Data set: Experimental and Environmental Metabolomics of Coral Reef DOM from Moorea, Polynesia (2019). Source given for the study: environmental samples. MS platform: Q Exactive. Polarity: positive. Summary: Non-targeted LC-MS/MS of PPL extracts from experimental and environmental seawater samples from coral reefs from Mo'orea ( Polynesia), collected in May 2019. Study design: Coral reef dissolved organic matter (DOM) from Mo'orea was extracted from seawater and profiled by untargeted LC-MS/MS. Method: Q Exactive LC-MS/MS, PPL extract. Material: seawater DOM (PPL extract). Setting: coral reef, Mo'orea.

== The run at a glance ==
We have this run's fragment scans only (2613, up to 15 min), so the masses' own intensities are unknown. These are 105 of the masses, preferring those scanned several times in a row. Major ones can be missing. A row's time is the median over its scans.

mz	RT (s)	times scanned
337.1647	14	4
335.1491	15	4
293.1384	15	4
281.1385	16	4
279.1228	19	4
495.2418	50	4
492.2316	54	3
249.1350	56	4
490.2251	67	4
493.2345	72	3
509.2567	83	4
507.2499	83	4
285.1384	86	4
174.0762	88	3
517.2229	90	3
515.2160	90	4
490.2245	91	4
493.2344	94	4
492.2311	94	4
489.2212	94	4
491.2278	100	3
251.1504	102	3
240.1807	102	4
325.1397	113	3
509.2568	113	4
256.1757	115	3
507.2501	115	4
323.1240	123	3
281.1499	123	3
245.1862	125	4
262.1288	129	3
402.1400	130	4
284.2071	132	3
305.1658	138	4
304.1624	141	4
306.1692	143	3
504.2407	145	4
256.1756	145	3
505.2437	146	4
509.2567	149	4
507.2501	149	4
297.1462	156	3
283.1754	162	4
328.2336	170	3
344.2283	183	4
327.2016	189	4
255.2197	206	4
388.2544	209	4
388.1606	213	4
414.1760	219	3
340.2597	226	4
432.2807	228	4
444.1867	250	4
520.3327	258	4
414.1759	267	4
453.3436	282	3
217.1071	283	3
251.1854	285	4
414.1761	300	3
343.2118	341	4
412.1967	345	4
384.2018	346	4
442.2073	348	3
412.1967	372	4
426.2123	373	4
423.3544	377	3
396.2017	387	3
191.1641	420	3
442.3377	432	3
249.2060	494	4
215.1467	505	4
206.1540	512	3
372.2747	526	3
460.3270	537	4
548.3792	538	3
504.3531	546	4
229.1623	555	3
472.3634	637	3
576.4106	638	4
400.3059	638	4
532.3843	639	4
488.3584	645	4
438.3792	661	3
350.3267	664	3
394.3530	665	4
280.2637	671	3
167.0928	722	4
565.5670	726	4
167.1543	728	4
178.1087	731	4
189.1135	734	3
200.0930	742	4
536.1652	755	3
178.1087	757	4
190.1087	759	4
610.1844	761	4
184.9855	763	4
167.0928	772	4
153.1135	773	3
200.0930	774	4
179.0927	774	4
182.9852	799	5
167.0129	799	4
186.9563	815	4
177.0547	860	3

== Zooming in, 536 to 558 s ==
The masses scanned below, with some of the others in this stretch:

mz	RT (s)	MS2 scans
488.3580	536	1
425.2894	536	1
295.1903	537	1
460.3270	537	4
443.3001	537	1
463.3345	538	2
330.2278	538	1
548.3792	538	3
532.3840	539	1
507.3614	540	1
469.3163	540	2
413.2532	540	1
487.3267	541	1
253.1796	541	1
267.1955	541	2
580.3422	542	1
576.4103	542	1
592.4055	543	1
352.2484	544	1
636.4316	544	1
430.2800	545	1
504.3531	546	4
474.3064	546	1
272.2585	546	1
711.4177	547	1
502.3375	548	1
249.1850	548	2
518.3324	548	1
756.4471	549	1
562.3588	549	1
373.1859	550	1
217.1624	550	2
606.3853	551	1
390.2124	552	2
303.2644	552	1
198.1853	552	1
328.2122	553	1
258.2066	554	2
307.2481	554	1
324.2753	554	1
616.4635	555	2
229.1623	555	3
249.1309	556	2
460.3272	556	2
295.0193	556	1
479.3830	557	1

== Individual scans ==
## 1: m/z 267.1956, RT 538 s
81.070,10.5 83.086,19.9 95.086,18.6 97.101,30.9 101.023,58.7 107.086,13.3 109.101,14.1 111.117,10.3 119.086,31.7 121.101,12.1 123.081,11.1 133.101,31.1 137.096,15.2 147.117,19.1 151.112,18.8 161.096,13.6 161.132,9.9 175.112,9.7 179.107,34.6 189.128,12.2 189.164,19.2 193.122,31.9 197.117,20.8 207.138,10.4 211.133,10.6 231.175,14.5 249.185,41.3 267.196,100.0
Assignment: Ion formula C16H27O3+; adduct and structure open. Confidence 1.00.
Peak assignments:
  81.070 = C6H9+
  83.086 = C6H11+
  95.086 = C7H11+
  97.101 = C7H13+
  101.023 = C4H5O3+
  107.086 = C8H11+
  109.101 = C8H13+
  111.117 = C8H15+
  119.086 = C9H11+
  121.101 = C9H13+
  123.081 = C8H11O+
  133.101 = C10H13+
  137.096 = C9H13O+
  147.117 = C11H15+
  151.112 = C10H15O+
  161.132 = C12H17+
  179.107 = C11H15O2+ (C5H12O lost)
  189.128 = C13H17O+
  189.164 = C14H21+ (C2H6O3 lost)
  193.122 = C12H17O2+ (C4H10O lost)
  197.117 = C11H17O3+ (C5H10 lost)
  207.138 = C13H19O2+ (C3H8O lost)
  211.133 = C12H19O3+ (C4H8 lost)
  231.175 = C16H23O+ (2 H2O lost)
  249.185 = C16H25O2+ (H2O lost)
  267.196 = precursor

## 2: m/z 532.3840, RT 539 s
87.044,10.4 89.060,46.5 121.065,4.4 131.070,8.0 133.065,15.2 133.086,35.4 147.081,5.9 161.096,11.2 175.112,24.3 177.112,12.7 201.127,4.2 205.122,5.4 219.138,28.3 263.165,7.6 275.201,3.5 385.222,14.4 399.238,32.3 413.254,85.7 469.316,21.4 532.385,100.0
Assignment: By mass alone: 133.086 C6H13O3+, 131.070 C6H11O3+, 121.065 C8H9O+, 89.060 C4H9O2+, 87.044 C4H7O2+. Possible markers: 133.086 (polyethylene glycol unit), 89.060 (polyethylene glycol unit). Ranked ion formulas (unconfirmed): C28H54NO8+, score 0.21. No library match.

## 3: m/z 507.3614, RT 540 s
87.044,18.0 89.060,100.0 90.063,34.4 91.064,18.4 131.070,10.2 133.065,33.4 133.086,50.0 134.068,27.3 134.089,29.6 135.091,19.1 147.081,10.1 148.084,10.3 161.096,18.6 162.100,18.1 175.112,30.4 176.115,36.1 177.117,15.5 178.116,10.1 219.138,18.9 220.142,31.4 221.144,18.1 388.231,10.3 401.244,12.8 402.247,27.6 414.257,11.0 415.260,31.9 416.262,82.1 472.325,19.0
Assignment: Precursor loses H2O + NH3 to 472.325. By mass alone: 133.086 C6H13O3+, 131.070 C6H11O3+, 89.060 C4H9O2+, 87.044 C4H7O2+. Possible markers: 133.086 (polyethylene glycol unit), 89.060 (polyethylene glycol unit). No confident formula. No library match.

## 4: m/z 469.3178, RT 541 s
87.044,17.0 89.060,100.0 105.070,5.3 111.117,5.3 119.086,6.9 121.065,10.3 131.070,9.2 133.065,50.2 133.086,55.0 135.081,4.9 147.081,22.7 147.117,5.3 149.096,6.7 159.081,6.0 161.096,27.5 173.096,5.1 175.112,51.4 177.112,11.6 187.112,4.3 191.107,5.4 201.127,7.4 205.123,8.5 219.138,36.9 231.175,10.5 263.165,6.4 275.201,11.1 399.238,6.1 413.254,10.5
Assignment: C26H45O7+; most likely C26H44O7 as [M+H]+. No structure assigned. Confidence 0.84.
Peak assignments:
  87.044 = C4H7O2+
  105.070 = C8H9+
  111.117 = C8H15+
  119.086 = C9H11+
  121.065 = C8H9O+
  131.070 = C6H11O3+
  133.065 = C9H9O+
  135.081 = C9H11O+
  147.081 = C10H11O+
  147.117 = C11H15+
  149.096 = C10H13O+
  159.081 = C11H11O+
  161.096 = C11H13O+
  173.096 = C12H13O+
  175.112 = C12H15O+
  187.112 = C13H15O+
  191.107 = C12H15O2+
  201.127 = C14H17O+
  205.123 = C13H17O2+
  219.138 = C14H19O2+
  231.175 = C16H23O+
  263.165 = C16H23O3+
  275.201 = C18H27O2+
  399.238 = C21H35O7+ (C5H10 lost)
  413.254 = C22H37O7+ (C4H8 lost)

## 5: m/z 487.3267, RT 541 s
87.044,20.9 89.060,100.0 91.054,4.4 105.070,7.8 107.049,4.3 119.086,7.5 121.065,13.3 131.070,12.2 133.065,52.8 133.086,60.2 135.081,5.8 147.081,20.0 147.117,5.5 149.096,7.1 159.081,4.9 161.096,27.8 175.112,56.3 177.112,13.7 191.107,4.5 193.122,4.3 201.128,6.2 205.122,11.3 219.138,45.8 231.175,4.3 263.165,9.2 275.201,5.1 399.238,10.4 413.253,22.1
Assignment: Tentative composition C26H47O8+. Confidence 0.59.
Peak assignments:
  87.044 = C4H7O2+
  89.060 = C4H9O2+
  91.054 = C7H7+
  105.070 = C8H9+
  107.049 = C7H7O+
  119.086 = C9H11+
  121.065 = C8H9O+
  131.070 = C6H11O3+
  133.065 = C9H9O+
  133.086 = C6H13O3+
  135.081 = C9H11O+
  147.081 = C10H11O+
  147.117 = C11H15+
  149.096 = C10H13O+
  159.081 = C11H11O+
  161.096 = C11H13O+
  175.112 = C12H15O+
  177.112 = C8H17O4+
  191.107 = C12H15O2+
  193.122 = C12H17O2+
  201.128 = C14H17O+
  205.122 = C13H17O2+
  219.138 = C14H19O2+
  231.175 = C16H23O+
  263.165 = C16H23O3+
  399.238 = C21H35O7+ (C5H12O lost)
  413.253 = C22H37O7+ (C4H10O lost)

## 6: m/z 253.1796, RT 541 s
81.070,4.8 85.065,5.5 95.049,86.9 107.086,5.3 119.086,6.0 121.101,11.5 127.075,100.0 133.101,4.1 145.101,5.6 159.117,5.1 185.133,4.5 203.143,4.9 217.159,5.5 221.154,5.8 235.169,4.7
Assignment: C15H25O3+; most likely C15H24O3 as [M+H]+. No structure assigned. Confidence 0.90.
Peak assignments:
  81.070 = C6H9+
  85.065 = C5H9O+
  95.049 = C6H7O+
  107.086 = C8H11+
  119.086 = C9H11+
  121.101 = C9H13+
  127.075 = C7H11O2+
  133.101 = C10H13+
  159.117 = C12H15+
  185.133 = C14H17+
  203.143 = C14H19O+
  217.159 = C15H21O+ (2 H2O lost)
  221.154 = C14H21O2+ (CH4O lost)
  235.169 = C15H23O2+ (H2O lost)

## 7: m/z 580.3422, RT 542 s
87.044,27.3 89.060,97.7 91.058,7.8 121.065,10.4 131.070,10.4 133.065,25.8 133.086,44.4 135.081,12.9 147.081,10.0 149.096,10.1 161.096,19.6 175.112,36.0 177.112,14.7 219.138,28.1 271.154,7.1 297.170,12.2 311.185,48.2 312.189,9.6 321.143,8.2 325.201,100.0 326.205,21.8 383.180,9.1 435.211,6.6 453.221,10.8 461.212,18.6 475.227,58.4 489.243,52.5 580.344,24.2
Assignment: By mass alone: 149.096 C10H13O+, 135.081 C9H11O+, 133.086 C6H13O3+, 131.070 C6H11O3+, 121.065 C8H9O+, 89.060 C4H9O2+, 87.044 C4H7O2+. Possible markers: 133.086 (polyethylene glycol unit), 89.060 (polyethylene glycol unit). No confident formula. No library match.

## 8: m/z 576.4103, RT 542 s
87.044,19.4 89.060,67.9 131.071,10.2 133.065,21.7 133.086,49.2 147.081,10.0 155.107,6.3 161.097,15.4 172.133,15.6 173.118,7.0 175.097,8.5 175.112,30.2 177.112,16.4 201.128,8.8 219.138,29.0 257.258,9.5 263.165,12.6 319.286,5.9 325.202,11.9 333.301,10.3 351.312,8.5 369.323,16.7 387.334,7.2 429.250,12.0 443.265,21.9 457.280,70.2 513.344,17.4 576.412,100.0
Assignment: Tentative composition C30H58NO9+. This spectrum alone may not be enough to confirm it. Confidence 0.66.
Peak assignments:
  87.044 = C4H7O2+
  89.060 = C4H9O2+
  131.071 = C6H11O3+
  133.065 = C9H9O+
  133.086 = C6H13O3+
  147.081 = C10H11O+
  155.107 = C9H15O2+
  161.097 = C11H13O+
  172.133 = C9H18NO2+
  173.118 = C9H17O3+
  175.097 = C8H15O4+
  175.112 = C12H15O+
  177.112 = C8H17O4+
  201.128 = C14H17O+
  219.138 = C14H19O2+
  263.165 = C16H23O3+
  513.344 = C28H49O8+
  576.412 = precursor

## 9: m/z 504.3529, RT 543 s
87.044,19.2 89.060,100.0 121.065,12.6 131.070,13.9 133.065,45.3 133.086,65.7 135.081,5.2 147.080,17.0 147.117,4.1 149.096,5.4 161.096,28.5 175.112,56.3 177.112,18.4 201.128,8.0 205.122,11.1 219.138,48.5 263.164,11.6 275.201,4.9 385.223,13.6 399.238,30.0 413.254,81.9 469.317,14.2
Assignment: C26H50NO8+; most likely C26H46O8 as [M+NH4]+. No structure assigned. Confidence 0.98.
Peak assignments:
  87.044 = C4H7O2+
  89.060 = C4H9O2+
  121.065 = C8H9O+
  131.070 = C6H11O3+
  133.065 = C9H9O+
  133.086 = C6H13O3+
  135.081 = C9H11O+
  147.080 = C10H11O+
  147.117 = C11H15+
  149.096 = C10H13O+
  161.096 = C11H13O+
  175.112 = C12H15O+
  177.112 = C8H17O4+
  201.128 = C14H17O+
  205.122 = C13H17O2+
  219.138 = C14H19O2+
  263.164 = C16H23O3+
  275.201 = C18H27O2+
  469.317 = C26H45O7+ (H2O + NH3 lost)

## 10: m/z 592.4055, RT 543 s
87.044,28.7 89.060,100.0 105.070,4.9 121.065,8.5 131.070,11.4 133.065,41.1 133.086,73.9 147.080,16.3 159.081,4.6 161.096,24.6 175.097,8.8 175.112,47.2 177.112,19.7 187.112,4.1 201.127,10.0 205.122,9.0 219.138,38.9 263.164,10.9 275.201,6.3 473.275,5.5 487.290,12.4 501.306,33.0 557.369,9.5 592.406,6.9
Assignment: C30H58NO10+; most likely C30H54O10 as [M+NH4]+. No structure assigned. Confidence 0.97.
Peak assignments:
  87.044 = C4H7O2+
  89.060 = C4H9O2+
  105.070 = C8H9+
  121.065 = C8H9O+
  131.070 = C6H11O3+
  133.065 = C9H9O+
  133.086 = C6H13O3+
  147.080 = C10H11O+
  159.081 = C11H11O+
  161.096 = C11H13O+
  175.097 = C8H15O4+
  175.112 = C12H15O+
  177.112 = C8H17O4+
  187.112 = C13H15O+
  201.127 = C14H17O+
  205.122 = C13H17O2+
  219.138 = C14H19O2+
  263.164 = C16H23O3+
  275.201 = C18H27O2+
  557.369 = C30H53O9+ (H2O + NH3 lost)
  592.406 = precursor

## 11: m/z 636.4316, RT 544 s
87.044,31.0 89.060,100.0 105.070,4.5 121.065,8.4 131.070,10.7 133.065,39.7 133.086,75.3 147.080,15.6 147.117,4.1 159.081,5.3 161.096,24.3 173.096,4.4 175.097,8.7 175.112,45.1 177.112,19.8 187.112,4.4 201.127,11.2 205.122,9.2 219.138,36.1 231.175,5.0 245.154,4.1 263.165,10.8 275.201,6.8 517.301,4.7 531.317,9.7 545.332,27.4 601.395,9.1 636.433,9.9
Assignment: C32H62NO11+; most likely C32H58O11 as [M+NH4]+. No structure assigned. Confidence 0.98.
Peak assignments:
  87.044 = C4H7O2+
  89.060 = C4H9O2+
  105.070 = C8H9+
  121.065 = C8H9O+
  131.070 = C6H11O3+
  133.065 = C9H9O+
  133.086 = C6H13O3+
  147.080 = C10H11O+
  147.117 = C11H15+
  159.081 = C11H11O+
  161.096 = C11H13O+
  173.096 = C12H13O+
  175.097 = C8H15O4+
  175.112 = C12H15O+
  177.112 = C8H17O4+
  187.112 = C13H15O+
  201.127 = C14H17O+
  205.122 = C13H17O2+
  219.138 = C14H19O2+
  231.175 = C16H23O+
  245.154 = C16H21O2+
  263.165 = C16H23O3+
  275.201 = C18H27O2+
  601.395 = C32H57O10+ (H2O + NH3 lost)
  636.433 = precursor

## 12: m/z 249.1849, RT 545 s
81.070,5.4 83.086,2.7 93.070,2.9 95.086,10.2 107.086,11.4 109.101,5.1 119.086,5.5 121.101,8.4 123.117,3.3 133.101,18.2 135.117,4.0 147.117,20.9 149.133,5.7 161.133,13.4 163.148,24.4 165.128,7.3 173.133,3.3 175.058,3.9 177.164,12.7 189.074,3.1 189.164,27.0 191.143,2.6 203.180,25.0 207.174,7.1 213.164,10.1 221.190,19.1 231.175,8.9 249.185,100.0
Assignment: Ion formula C16H25O2+; adduct and structure open. Confidence 1.00.
Peak assignments:
  81.070 = C6H9+
  83.086 = C6H11+
  93.070 = C7H9+
  95.086 = C7H11+
  107.086 = C8H11+
  109.101 = C8H13+
  119.086 = C9H11+
  121.101 = C9H13+
  123.117 = C9H15+
  133.101 = C10H13+
  135.117 = C10H15+
  147.117 = C11H15+
  149.133 = C11H17+
  161.133 = C12H17+ (C4H8O2 lost)
  163.148 = C12H19+ (C4H6O2 lost)
  165.128 = C11H17O+ (C5H8O lost)
  173.133 = C13H17+ (C3H8O2 lost)
  177.164 = C13H21+ (C3H4O2 lost)
  189.164 = C14H21+ (C2H4O2 lost)
  191.143 = C13H19O+ (C3H6O lost)
  203.180 = C15H23+ (CH2O2 lost)
  207.174 = C14H23O+ (C2H2O lost)
  213.164 = C16H21+ (2 H2O lost)
  221.190 = C15H25O+ (CO lost)
  231.175 = C16H23O+ (H2O lost)
  249.185 = precursor

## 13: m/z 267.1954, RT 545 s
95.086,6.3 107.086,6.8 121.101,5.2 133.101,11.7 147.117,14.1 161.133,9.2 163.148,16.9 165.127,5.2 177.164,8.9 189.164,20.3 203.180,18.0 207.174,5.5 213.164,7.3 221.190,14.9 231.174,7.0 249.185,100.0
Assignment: C16H27O3+; most likely C16H26O3 as [M+H]+. No structure assigned. Confidence 0.96.
Peak assignments:
  95.086 = C7H11+
  107.086 = C8H11+
  121.101 = C9H13+
  133.101 = C10H13+
  147.117 = C11H15+
  161.133 = C12H17+
  163.148 = C12H19+
  165.127 = C11H17O+
  177.164 = C13H21+ (C3H6O3 lost)
  189.164 = C14H21+ (C2H6O3 lost)
  203.180 = C15H23+ (CH2O2 + H2O lost)
  207.174 = C14H23O+ (C2H4O2 lost)
  213.164 = C16H21+ (3 H2O lost)
  221.190 = C15H25O+ (CH2O2 lost)
  231.174 = C16H23O+ (2 H2O lost)
  249.185 = C16H25O2+ (H2O lost)

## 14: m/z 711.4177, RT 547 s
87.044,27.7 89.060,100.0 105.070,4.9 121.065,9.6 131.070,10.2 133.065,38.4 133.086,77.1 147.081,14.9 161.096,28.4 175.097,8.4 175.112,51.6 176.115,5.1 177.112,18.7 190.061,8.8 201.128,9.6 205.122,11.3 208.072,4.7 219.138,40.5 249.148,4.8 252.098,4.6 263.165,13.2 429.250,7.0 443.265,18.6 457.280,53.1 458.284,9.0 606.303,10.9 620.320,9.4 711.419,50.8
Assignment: By mass alone: 133.086 C6H13O3+, 131.070 C6H11O3+, 121.065 C8H9O+, 89.060 C4H9O2+, 87.044 C4H7O2+. Possible markers: 133.086 (polyethylene glycol unit), 89.060 (polyethylene glycol unit). Ranked ion formulas (unconfirmed): C35H59N4O11+, score 0.10. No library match.

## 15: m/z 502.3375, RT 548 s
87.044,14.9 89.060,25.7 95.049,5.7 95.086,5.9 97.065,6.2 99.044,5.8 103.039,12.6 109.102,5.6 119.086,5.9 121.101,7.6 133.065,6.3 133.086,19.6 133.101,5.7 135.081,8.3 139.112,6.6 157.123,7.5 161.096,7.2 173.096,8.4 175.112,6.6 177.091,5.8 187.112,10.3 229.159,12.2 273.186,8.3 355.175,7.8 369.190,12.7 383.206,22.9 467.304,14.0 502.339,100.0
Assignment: By mass alone: 139.112 C9H15O+, 135.081 C9H11O+, 133.101 C10H13+, 133.086 C6H13O3+, 121.101 C9H13+, 119.086 C9H11+, 109.102 C8H13+, 103.039 C4H7O3+, 99.044 C5H7O2+, 97.065 C6H9O+, 95.086 C7H11+, 95.049 C6H7O+, 89.060 C4H9O2+, 87.044 C4H7O2+. Possible markers: 133.086 (polyethylene glycol unit), 89.060 (polyethylene glycol unit). Ranked ion formulas (unconfirmed): C26H48NO8+, score 0.43. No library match.

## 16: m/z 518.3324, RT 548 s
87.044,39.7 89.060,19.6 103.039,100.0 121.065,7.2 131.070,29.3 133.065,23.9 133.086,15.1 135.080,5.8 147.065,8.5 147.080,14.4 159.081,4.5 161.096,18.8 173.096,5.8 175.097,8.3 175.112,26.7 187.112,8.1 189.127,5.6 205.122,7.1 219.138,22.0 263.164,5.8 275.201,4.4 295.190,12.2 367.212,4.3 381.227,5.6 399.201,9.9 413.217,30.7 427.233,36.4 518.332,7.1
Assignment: C26H48NO9+; most likely C26H44O9 as [M+NH4]+. No structure assigned. Confidence 0.97.
Peak assignments:
  87.044 = C4H7O2+
  89.060 = C4H9O2+
  103.039 = C4H7O3+
  121.065 = C8H9O+
  131.070 = C6H11O3+
  133.065 = C9H9O+
  133.086 = C6H13O3+
  135.080 = C9H11O+
  147.065 = C6H11O4+
  147.080 = C10H11O+
  159.081 = C11H11O+
  161.096 = C11H13O+
  173.096 = C12H13O+
  175.097 = C8H15O4+
  175.112 = C12H15O+
  187.112 = C13H15O+
  189.127 = C13H17O+
  205.122 = C13H17O2+
  219.138 = C14H19O2+
  263.164 = C16H23O3+
  275.201 = C18H27O2+
  295.190 = C17H27O4+
  518.332 = precursor

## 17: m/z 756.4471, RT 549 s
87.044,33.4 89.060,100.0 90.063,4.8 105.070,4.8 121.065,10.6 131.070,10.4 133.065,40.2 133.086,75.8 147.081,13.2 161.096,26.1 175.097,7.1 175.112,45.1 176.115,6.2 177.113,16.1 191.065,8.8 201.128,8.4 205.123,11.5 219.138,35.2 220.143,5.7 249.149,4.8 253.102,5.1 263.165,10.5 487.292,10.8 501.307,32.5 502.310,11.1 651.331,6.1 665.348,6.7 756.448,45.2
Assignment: By mass alone: 133.086 C6H13O3+, 131.070 C6H11O3+, 121.065 C8H9O+, 89.060 C4H9O2+, 87.044 C4H7O2+. Possible markers: 133.086 (polyethylene glycol unit), 89.060 (polyethylene glycol unit). No confident formula. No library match.

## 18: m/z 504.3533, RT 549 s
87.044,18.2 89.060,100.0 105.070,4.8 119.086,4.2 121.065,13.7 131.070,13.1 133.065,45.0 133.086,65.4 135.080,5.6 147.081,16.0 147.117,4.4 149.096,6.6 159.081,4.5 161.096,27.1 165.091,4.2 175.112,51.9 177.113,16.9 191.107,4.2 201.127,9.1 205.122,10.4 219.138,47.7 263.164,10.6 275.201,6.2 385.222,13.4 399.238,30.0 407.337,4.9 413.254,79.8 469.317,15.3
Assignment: C26H50NO8+; most likely C26H46O8 as [M+NH4]+. No structure assigned. Confidence 0.98.
Peak assignments:
  87.044 = C4H7O2+
  89.060 = C4H9O2+
  105.070 = C8H9+
  119.086 = C9H11+
  121.065 = C8H9O+
  131.070 = C6H11O3+
  133.065 = C9H9O+
  133.086 = C6H13O3+
  135.080 = C9H11O+
  147.081 = C10H11O+
  147.117 = C11H15+
  149.096 = C10H13O+
  159.081 = C11H11O+
  161.096 = C11H13O+
  165.091 = C10H13O2+
  175.112 = C12H15O+
  177.113 = C8H17O4+
  191.107 = C12H15O2+
  201.127 = C14H17O+
  205.122 = C13H17O2+
  219.138 = C14H19O2+
  263.164 = C16H23O3+
  275.201 = C18H27O2+
  407.337 = C22H47O6+ (C4H3NO2 lost)
  469.317 = C26H45O7+ (H2O + NH3 lost)

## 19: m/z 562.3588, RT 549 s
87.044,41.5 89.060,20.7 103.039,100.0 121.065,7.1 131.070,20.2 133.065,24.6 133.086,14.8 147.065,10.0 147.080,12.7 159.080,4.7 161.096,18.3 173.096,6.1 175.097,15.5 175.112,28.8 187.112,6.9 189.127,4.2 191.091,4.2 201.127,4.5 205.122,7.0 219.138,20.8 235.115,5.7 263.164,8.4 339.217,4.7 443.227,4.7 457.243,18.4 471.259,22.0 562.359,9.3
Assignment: C28H52NO10+; most likely C28H48O10 as [M+NH4]+. No structure assigned. Confidence 0.97.
Peak assignments:
  87.044 = C4H7O2+
  89.060 = C4H9O2+
  103.039 = C4H7O3+
  121.065 = C8H9O+
  131.070 = C6H11O3+
  133.065 = C9H9O+
  133.086 = C6H13O3+
  147.065 = C6H11O4+
  147.080 = C10H11O+
  159.080 = C11H11O+
  161.096 = C11H13O+
  173.096 = C12H13O+
  175.097 = C8H15O4+
  175.112 = C12H15O+
  187.112 = C13H15O+
  189.127 = C13H17O+
  191.091 = C8H15O5+
  201.127 = C14H17O+
  205.122 = C13H17O2+
  219.138 = C14H19O2+
  263.164 = C16H23O3+
  339.217 = C19H31O5+
  562.359 = precursor

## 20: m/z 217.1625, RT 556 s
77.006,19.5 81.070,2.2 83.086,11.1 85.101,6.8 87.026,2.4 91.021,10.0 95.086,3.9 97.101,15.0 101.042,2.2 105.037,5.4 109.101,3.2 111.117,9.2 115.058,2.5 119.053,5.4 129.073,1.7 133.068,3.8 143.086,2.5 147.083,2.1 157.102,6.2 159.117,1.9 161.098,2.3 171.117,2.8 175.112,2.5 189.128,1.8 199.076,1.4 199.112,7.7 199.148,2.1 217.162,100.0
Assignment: C12H25OS+; most likely C12H24OS as [M+H]+. No structure assigned. Confidence 0.91.
Peak assignments:
  77.006 = C2H5OS+
  81.070 = C6H9+
  83.086 = C6H11+
  85.101 = C6H13+
  87.026 = C4H7S+
  91.021 = C3H7OS+
  95.086 = C7H11+
  97.101 = C7H13+
  101.042 = C5H9S+
  105.037 = C4H9OS+
  109.101 = C8H13+
  111.117 = C8H15+
  115.058 = C6H11S+
  119.053 = C5H11OS+ (C7H14 lost)
  129.073 = C7H13S+ (C5H12O lost)
  133.068 = C6H13OS+ (C6H12 lost)
  217.162 = precursor

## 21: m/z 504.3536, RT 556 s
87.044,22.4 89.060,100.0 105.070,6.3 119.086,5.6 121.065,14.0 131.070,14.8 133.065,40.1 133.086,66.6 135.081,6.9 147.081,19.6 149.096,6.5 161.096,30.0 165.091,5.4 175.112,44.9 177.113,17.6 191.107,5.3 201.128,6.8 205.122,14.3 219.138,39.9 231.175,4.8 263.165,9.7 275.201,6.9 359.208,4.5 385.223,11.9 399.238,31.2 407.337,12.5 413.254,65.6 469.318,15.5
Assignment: C26H50NO8+; most likely C26H46O8 as [M+NH4]+. No structure assigned. Confidence 0.98.
Peak assignments:
  87.044 = C4H7O2+
  89.060 = C4H9O2+
  105.070 = C8H9+
  119.086 = C9H11+
  121.065 = C8H9O+
  131.070 = C6H11O3+
  133.065 = C9H9O+
  133.086 = C6H13O3+
  135.081 = C9H11O+
  147.081 = C10H11O+
  149.096 = C10H13O+
  161.096 = C11H13O+
  165.091 = C10H13O2+
  175.112 = C12H15O+
  177.113 = C8H17O4+
  191.107 = C12H15O2+
  201.128 = C14H17O+
  205.122 = C13H17O2+
  219.138 = C14H19O2+
  231.175 = C16H23O+
  263.165 = C16H23O3+
  275.201 = C18H27O2+
  407.337 = C22H47O6+ (C4H3NO2 lost)
  469.318 = C26H45O7+ (H2O + NH3 lost)

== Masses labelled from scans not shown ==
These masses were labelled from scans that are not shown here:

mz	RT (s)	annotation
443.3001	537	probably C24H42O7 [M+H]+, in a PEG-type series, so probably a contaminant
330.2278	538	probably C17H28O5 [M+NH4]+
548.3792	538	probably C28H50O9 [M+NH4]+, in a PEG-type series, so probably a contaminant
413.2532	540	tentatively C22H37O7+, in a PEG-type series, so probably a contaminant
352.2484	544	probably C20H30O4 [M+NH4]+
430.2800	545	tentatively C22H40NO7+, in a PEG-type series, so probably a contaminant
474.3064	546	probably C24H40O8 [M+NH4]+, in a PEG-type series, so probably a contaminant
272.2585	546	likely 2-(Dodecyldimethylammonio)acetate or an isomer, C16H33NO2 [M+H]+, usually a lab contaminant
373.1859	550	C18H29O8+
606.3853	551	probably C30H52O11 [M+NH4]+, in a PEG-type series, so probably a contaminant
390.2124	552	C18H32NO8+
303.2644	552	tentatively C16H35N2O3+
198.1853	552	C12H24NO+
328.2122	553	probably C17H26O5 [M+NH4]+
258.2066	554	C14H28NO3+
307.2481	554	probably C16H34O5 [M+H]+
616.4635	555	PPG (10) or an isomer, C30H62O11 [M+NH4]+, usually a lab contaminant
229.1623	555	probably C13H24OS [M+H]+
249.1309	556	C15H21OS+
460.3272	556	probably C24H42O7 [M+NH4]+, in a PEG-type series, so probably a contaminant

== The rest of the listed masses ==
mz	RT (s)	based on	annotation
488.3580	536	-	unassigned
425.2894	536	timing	probably [M+H-H2O]+ of the molecule that gives 443.3001 (C24H42O7), in a PEG-type series, so probably a contaminant
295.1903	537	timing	probably [M+H-H2O]+ of the molecule that gives 330.2278 (C17H28O5)
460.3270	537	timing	probably [M+NH4]+ of the molecule that gives 443.3001 (C24H42O7), in a PEG-type series, so probably a contaminant
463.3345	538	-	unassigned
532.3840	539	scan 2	unassigned
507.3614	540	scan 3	unassigned
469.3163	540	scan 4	probably C26H44O7 [M+H]+, in a PEG-type series, so probably a contaminant
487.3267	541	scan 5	tentatively C26H47O8+, in a PEG-type series, so probably a contaminant
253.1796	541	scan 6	probably C15H24O3 [M+H]+
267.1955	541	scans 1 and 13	probably C16H26O3 [M+H]+, in a PEG-type series, so probably a contaminant
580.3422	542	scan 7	unassigned
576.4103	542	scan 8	tentatively C30H58NO9+
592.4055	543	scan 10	probably C30H54O10 [M+NH4]+, in a PEG-type series, so probably a contaminant
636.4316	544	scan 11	probably C32H58O11 [M+NH4]+, in a PEG-type series, so probably a contaminant
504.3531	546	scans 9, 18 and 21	probably C26H46O8 [M+NH4]+, in a PEG-type series, so probably a contaminant
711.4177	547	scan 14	unassigned
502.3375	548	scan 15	unassigned
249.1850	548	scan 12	C16H25O2+, in a PEG-type series, so probably a contaminant
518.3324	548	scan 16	probably C26H44O9 [M+NH4]+, in a PEG-type series, so probably a contaminant
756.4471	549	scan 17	unassigned
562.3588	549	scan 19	probably C28H48O10 [M+NH4]+, in a PEG-type series, so probably a contaminant
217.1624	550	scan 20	probably C12H24OS [M+H]+
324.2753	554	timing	probably [M+NH4]+ of the molecule that gives 307.2481 (C16H34O5)
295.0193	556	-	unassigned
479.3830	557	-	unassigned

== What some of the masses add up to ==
- At 537 s, 3 masses probably come from one molecule, C24H42O7, in a PEG-type series, so probably a contaminant: 443.3001 [M+H]+, 460.3270 [M+NH4]+ and 425.2894 [M+H-H2O]+.
- At 538 s, 2 masses probably come from one molecule, C17H28O5: 330.2278 [M+NH4]+ and 295.1903 [M+H-H2O]+.
- At 554 s, 2 masses probably come from one molecule, C16H34O5: 307.2481 [M+H]+ and 324.2753 [M+NH4]+.